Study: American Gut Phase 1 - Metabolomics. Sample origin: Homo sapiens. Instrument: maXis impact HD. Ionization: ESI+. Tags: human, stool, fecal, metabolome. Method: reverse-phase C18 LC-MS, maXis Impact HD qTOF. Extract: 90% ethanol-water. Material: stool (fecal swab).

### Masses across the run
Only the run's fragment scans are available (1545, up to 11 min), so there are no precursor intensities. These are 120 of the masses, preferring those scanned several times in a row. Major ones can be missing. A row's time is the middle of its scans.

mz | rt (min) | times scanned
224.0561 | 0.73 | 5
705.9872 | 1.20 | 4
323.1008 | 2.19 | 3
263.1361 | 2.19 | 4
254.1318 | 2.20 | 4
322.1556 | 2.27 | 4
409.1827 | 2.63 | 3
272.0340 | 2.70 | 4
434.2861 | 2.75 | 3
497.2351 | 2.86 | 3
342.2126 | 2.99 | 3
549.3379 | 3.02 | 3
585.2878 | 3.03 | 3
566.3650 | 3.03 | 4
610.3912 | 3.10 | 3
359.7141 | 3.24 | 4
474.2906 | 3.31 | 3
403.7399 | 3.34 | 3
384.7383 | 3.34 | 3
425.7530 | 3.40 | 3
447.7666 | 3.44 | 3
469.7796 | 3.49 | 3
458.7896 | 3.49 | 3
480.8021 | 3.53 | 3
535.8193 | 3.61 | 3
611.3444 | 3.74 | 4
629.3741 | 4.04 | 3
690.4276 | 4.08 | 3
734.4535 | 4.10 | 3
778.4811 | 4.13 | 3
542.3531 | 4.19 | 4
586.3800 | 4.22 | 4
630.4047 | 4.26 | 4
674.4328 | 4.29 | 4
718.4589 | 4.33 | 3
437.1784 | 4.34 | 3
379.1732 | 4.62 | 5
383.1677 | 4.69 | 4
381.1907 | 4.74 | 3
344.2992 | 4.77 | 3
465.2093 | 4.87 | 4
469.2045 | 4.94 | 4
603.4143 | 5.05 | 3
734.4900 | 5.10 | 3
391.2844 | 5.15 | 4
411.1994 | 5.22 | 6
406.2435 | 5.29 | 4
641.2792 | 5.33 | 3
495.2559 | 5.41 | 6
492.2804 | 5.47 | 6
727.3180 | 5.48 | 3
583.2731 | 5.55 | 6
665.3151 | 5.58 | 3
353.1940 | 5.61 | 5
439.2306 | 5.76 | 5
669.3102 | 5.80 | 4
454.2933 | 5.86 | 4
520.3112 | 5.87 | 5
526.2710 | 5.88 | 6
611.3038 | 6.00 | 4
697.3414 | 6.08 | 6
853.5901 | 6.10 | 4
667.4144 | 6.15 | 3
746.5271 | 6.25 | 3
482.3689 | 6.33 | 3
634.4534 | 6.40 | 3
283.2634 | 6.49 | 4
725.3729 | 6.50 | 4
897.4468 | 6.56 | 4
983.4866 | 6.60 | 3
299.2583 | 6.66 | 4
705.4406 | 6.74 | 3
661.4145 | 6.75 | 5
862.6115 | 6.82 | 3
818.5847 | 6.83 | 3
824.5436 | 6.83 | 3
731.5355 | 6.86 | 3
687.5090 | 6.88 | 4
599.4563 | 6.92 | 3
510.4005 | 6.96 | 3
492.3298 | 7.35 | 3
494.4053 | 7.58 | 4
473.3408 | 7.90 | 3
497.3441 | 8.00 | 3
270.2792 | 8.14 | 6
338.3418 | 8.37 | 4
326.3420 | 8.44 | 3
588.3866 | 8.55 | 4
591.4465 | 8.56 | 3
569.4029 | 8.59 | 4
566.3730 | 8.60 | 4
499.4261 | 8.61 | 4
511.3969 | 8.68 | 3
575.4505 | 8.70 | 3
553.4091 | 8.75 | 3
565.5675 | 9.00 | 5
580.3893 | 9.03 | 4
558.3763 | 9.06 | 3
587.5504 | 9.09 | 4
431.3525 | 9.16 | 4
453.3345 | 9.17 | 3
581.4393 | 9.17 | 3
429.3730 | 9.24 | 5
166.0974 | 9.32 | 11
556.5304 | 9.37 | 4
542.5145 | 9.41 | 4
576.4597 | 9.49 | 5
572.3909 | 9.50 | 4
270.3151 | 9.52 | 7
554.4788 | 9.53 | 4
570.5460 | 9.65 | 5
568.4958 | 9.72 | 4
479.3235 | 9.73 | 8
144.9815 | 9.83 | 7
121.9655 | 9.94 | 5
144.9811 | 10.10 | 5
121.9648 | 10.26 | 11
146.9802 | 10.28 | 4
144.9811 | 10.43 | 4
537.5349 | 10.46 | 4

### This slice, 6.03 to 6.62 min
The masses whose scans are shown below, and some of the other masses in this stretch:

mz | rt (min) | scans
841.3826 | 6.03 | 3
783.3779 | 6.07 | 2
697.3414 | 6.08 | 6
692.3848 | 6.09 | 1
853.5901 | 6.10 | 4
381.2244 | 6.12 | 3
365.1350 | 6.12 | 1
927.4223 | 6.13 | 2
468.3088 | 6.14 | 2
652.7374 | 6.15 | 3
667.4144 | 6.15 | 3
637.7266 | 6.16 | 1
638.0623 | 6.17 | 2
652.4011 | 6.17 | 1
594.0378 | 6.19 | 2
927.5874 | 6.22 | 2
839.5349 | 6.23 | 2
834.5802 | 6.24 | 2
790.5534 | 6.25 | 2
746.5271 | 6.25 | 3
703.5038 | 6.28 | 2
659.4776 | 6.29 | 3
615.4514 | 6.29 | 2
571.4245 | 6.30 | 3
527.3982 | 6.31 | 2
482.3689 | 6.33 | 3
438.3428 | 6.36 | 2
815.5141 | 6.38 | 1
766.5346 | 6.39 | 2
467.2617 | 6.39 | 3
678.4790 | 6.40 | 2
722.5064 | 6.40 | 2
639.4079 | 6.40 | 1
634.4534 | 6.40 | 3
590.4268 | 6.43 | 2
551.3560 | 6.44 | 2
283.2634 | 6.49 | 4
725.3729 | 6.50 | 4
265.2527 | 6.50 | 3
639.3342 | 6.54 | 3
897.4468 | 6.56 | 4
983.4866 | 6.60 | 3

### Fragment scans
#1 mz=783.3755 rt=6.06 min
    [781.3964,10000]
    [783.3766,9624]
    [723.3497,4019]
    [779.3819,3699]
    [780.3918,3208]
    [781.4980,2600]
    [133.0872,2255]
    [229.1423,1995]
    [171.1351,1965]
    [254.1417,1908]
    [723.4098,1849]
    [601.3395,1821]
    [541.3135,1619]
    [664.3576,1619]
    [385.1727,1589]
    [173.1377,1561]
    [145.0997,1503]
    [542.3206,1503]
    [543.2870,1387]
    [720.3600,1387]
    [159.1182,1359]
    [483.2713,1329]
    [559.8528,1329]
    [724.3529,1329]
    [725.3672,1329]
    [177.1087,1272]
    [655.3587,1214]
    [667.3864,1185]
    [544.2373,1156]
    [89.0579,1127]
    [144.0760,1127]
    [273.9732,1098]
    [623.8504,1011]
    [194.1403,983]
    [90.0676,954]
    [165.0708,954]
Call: Low-mass fragments fit 144.0760 C5H10N3O2+.

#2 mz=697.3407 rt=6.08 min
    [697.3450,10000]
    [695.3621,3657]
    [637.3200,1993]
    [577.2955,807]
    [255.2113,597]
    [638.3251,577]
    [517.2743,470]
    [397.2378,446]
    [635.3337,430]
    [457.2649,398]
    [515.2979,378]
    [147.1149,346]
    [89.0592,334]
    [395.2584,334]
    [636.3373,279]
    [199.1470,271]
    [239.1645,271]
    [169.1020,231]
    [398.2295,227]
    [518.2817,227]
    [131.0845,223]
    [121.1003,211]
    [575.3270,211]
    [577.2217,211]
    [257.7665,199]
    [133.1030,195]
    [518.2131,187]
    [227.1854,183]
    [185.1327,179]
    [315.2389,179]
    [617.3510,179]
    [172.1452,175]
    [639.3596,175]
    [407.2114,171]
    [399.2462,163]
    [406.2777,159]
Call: Neutral losses: C2H4O2 to 637.3200, C6H12O6 to 517.2743. Low-mass fragments fit 131.0845 C10H11+, 121.1003 C9H13+, 89.0592 C4H9O2+.

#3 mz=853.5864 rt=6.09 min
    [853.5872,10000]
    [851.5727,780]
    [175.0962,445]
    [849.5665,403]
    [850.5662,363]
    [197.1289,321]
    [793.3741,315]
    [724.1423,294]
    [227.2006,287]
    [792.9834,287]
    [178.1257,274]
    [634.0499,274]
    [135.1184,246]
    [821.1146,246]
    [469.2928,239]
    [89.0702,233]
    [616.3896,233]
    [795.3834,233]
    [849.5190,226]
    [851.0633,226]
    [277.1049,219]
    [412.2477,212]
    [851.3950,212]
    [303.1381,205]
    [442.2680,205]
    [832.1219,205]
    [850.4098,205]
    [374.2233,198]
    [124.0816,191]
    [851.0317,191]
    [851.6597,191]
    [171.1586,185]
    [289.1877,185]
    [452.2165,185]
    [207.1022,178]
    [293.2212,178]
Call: Tentative composition C42H86NaO15+. This ion alone may not settle the call.

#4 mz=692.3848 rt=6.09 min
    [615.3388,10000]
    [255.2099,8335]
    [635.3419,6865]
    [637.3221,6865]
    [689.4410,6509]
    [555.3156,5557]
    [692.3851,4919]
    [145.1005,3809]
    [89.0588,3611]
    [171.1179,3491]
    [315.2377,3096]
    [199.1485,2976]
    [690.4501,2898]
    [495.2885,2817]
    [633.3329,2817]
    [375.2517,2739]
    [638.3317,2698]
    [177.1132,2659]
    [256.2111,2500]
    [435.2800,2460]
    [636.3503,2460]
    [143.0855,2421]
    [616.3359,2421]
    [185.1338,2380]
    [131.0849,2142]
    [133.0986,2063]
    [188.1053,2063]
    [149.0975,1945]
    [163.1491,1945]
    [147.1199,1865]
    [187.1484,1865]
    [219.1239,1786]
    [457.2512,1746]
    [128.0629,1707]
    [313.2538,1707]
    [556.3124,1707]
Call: Tentative composition C33H58NO14+. This scan alone may not settle the call.

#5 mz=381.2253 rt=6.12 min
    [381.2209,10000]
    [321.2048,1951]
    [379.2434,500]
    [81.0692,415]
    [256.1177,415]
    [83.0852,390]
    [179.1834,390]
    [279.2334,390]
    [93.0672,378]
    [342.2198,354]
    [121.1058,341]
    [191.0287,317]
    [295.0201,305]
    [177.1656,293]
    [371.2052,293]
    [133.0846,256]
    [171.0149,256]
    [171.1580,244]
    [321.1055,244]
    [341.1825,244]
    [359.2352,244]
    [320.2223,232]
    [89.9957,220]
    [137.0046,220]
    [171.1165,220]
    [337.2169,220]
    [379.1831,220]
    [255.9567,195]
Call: Neutral losses: C2H4O2 to 321.2048. Low-mass fragments fit 171.1165 C13H15+, 83.0852 C6H11+, 81.0692 C6H9+.

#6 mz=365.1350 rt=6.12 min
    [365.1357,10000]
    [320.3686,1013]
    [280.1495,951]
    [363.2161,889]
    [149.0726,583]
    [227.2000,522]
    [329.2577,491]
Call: Tentative composition C20H22NaO5+. This scan alone may not settle the call.

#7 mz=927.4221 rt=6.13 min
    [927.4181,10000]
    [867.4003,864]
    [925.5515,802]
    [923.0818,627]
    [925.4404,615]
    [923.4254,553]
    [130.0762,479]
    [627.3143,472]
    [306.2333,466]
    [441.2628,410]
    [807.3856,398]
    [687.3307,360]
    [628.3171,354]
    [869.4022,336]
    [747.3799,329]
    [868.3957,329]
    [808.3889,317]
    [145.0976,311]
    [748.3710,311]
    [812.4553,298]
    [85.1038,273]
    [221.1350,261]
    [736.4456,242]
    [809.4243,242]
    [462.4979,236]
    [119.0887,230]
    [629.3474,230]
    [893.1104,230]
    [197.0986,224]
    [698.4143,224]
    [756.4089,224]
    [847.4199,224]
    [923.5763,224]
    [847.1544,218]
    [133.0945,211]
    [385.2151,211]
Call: Tentative composition C43H68NaO20+. This scan alone may not settle the call.

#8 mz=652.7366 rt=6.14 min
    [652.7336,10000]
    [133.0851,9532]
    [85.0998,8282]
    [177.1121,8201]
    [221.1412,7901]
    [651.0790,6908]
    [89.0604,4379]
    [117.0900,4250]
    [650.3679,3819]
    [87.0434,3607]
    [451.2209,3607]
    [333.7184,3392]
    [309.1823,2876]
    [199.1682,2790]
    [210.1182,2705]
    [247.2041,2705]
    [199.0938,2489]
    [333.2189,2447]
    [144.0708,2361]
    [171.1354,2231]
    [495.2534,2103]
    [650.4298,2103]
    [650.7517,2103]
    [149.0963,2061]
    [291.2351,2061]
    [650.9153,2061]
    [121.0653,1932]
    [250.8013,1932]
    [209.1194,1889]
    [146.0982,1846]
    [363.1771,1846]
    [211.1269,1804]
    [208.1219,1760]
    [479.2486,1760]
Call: Low-mass fragments fit 149.0963 C10H13O+, 121.0653 C8H9O+, 89.0604 C4H9O2+, 87.0434 C4H7O2+. Often a marker: 89.0604 (polyethylene glycol unit); isomers are possible.

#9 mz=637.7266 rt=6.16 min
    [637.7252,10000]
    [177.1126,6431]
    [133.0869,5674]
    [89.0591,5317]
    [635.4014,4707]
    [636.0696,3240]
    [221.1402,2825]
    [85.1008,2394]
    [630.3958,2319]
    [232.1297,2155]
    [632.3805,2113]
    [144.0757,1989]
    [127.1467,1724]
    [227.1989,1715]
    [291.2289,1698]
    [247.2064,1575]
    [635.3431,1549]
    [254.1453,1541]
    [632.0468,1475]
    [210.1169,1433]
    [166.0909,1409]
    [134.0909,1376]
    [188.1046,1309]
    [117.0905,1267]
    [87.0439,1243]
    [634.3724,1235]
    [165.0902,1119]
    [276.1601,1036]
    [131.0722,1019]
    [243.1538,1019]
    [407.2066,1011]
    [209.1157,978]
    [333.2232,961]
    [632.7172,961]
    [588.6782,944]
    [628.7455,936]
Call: Low-mass fragments fit 144.0757 C5H10N3O2+, 89.0591 C4H9O2+, 87.0439 C4H7O2+, 85.1008 C6H13+. Often a marker: 89.0591 (polyethylene glycol unit); isomers are possible.

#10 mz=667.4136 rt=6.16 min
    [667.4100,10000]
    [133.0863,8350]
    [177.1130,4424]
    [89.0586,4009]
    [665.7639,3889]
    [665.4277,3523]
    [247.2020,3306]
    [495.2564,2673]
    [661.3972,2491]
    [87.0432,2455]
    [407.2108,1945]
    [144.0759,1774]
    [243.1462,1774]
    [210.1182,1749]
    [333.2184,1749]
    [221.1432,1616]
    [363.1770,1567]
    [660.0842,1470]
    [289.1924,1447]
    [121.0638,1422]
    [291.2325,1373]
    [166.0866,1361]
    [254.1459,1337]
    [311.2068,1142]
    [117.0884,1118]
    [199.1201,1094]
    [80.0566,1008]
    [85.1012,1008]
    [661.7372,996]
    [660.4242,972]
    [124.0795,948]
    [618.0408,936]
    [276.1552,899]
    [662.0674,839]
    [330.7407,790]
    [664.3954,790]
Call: Low-mass fragments fit 144.0759 C5H10N3O2+, 133.0863 C6H13O3+, 89.0586 C4H9O2+, 87.0432 C4H7O2+, 85.1012 C6H13+. Often a marker: 133.0863 (polyethylene glycol unit), 89.0586 (polyethylene glycol unit); isomers are possible.

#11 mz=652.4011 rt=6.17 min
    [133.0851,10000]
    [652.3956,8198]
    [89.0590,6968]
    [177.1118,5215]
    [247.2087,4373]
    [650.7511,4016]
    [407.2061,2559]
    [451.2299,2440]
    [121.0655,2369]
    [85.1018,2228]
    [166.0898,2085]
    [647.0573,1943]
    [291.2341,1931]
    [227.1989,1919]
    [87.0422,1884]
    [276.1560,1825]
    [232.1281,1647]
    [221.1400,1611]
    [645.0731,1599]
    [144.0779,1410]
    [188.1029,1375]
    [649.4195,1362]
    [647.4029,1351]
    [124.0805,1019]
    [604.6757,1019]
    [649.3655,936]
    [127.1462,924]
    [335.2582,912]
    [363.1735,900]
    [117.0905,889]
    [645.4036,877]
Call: Low-mass fragments fit 121.0655 C8H9O+, 89.0590 C4H9O2+, 85.1018 C6H13+. Often a marker: 89.0590 (polyethylene glycol unit); isomers are possible.

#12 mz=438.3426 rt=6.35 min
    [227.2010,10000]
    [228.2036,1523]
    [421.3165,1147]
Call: [M+NH4]+ of C22H44O7; probably CCCCCCCCCCCC(=O)OCCOCCOCCOCCOCCO or a near isomer.
Fragment ions: 421.3165 C22H45O7+ | 227.2010 C14H27O2+

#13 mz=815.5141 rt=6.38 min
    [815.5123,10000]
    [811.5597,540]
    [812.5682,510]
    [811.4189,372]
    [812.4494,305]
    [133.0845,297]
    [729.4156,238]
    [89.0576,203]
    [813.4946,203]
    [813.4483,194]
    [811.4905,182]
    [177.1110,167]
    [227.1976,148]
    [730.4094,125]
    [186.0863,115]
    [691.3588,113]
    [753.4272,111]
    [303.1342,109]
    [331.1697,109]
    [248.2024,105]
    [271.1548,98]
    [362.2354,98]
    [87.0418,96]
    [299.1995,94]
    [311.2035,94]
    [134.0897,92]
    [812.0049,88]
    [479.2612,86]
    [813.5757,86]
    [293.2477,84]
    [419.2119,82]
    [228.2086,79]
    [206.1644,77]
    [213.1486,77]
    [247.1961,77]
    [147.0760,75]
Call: Tentative composition C41H76NaO14+. This ion alone may not settle the call.

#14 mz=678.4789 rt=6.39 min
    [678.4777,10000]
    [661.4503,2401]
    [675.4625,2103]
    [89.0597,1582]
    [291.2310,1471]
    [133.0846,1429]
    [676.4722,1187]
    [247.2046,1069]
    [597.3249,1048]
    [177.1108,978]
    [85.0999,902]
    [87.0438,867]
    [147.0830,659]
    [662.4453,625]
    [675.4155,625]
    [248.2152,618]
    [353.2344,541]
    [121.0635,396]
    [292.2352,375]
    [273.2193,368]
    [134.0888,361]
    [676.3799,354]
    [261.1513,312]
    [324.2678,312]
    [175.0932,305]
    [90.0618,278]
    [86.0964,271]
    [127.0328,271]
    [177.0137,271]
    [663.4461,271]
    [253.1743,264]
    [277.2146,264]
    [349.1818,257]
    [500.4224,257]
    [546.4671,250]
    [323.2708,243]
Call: Ion formula C35H68NO11+; adduct and structure open. This scan alone may not settle the call.

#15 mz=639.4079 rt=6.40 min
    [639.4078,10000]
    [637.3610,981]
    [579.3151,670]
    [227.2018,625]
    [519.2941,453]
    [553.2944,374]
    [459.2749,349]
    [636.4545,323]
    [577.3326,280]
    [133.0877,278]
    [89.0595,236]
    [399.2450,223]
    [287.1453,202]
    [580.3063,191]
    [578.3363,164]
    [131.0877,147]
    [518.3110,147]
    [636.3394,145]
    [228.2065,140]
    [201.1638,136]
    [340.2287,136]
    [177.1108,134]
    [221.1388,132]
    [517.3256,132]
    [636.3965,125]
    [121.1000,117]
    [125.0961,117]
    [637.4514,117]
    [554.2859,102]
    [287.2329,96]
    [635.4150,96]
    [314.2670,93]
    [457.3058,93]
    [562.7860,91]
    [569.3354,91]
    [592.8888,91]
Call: Tentative composition C35H59O10+. This scan alone may not settle the call.

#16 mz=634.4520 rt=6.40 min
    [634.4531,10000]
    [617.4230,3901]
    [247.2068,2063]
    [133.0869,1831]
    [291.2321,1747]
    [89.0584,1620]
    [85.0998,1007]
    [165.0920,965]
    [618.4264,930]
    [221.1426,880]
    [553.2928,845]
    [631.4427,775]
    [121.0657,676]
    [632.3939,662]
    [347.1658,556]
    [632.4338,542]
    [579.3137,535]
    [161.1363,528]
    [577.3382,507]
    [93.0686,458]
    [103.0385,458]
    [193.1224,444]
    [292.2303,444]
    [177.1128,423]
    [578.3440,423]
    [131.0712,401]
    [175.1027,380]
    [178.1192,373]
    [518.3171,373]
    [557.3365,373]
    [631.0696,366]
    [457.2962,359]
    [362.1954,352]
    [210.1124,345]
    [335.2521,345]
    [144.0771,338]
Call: Tentatively Nonoxynol-9, CCCCCCCCCc1ccc(OCCOCCOCCOCCOCCOCCOCCOCCOCCO)cc1 (C33H60O10, [M+NH4]+).

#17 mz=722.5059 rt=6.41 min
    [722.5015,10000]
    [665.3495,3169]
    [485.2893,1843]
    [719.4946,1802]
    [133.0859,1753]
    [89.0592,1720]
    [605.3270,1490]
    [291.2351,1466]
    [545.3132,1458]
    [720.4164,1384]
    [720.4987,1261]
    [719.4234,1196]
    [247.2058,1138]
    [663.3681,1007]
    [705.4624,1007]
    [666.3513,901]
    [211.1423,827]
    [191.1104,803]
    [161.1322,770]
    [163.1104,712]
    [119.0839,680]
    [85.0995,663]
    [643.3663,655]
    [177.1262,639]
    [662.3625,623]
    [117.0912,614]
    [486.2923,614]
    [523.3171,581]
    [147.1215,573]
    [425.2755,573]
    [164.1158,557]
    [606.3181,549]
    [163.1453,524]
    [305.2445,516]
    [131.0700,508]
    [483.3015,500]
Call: Ion formula C37H72NO12+; adduct and structure open. This scan alone may not settle the call.

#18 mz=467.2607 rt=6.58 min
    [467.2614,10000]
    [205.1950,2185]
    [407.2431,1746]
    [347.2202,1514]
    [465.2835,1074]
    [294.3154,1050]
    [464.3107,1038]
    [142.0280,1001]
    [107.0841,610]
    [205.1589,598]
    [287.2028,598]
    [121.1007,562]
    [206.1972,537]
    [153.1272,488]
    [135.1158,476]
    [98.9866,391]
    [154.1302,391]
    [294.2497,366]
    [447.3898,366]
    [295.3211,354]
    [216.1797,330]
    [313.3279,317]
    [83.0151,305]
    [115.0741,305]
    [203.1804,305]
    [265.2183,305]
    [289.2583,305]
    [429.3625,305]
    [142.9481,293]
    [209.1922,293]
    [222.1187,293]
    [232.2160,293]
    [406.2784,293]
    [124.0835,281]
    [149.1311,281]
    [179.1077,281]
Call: Tentative composition C23H40NaO8+.

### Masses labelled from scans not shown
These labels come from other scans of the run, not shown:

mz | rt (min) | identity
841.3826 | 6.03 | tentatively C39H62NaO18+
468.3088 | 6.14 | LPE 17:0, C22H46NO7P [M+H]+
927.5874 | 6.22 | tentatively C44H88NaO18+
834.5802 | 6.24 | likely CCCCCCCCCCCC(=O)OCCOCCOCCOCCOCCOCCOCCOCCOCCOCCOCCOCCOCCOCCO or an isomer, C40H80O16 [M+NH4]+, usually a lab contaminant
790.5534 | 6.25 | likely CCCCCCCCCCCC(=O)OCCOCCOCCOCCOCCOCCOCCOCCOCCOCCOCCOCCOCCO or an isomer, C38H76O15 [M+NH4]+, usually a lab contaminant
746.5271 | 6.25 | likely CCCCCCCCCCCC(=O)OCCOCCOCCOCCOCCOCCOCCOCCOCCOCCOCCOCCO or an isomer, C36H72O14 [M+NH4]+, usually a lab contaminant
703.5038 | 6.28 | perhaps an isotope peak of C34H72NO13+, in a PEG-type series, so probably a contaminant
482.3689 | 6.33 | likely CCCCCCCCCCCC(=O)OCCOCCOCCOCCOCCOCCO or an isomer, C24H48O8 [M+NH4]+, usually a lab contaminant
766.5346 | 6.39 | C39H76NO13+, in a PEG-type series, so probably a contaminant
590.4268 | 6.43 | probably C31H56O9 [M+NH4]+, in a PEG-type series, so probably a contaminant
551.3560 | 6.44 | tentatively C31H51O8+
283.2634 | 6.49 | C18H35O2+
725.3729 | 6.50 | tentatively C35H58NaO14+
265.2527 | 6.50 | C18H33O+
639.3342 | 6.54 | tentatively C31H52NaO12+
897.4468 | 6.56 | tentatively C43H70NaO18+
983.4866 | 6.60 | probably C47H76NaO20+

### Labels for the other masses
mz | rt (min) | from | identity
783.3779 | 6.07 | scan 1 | unlabelled
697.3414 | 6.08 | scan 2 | unlabelled
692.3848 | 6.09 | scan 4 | tentatively C33H58NO14+
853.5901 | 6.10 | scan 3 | tentatively C42H86NaO15+
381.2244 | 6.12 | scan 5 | unlabelled
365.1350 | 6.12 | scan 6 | tentatively C20H22NaO5+
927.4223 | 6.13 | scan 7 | tentatively C43H68NaO20+
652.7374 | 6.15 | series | likely an ethoxylated polymer, one of a series 44.026 Da apart in neutral mass
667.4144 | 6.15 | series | likely an ethoxylated polymer, one of a series 44.026 Da apart in neutral mass
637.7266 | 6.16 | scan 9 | unlabelled
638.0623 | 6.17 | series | likely an ethoxylated polymer, one of a series 44.026 Da apart in neutral mass
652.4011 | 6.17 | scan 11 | unlabelled
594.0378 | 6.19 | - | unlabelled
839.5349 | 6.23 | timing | probably [M+Na]+ of the molecule that gives 834.5802 (C40H80O16), usually a lab contaminant
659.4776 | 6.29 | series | likely an ethoxylated polymer, one of a series 44.026 Da apart in neutral mass
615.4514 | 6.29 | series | likely an ethoxylated polymer, one of a series 44.026 Da apart in neutral mass
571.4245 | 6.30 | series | likely an ethoxylated polymer, one of a series 44.026 Da apart in neutral mass
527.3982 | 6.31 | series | likely an ethoxylated polymer, one of a series 44.026 Da apart in neutral mass
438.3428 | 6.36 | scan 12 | likely CCCCCCCCCCCC(=O)OCCOCCOCCOCCOCCO or an isomer, C22H44O7 [M+NH4]+, usually a lab contaminant
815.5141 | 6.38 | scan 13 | tentatively C41H76NaO14+
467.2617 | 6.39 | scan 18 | tentatively C23H40NaO8+
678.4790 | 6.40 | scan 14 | probably C35H68NO11+, in a PEG-type series, so probably a contaminant
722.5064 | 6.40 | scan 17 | probably C37H72NO12+, in a PEG-type series, so probably a contaminant
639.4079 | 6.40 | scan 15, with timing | tentatively C35H59O10+, though it may just be [M+Na]+ of the molecule that gives 634.4534 (tentatively Nonoxynol-9), usually a lab contaminant
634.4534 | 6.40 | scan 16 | tentatively Nonoxynol-9, C33H60O10 [M+NH4]+, usually a lab contaminant

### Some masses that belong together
- At 6.24 min, 2 masses probably come from one molecule, likely CCCCCCCCCCCC(=O)OCCOCCOCCOCCOCCOCCOCCOCCOCCOCCOCCOCCOCCOCCO or an isomer (C40H80O16), usually a lab contaminant: 834.5802 [M+NH4]+ and 839.5349 [M+Na]+.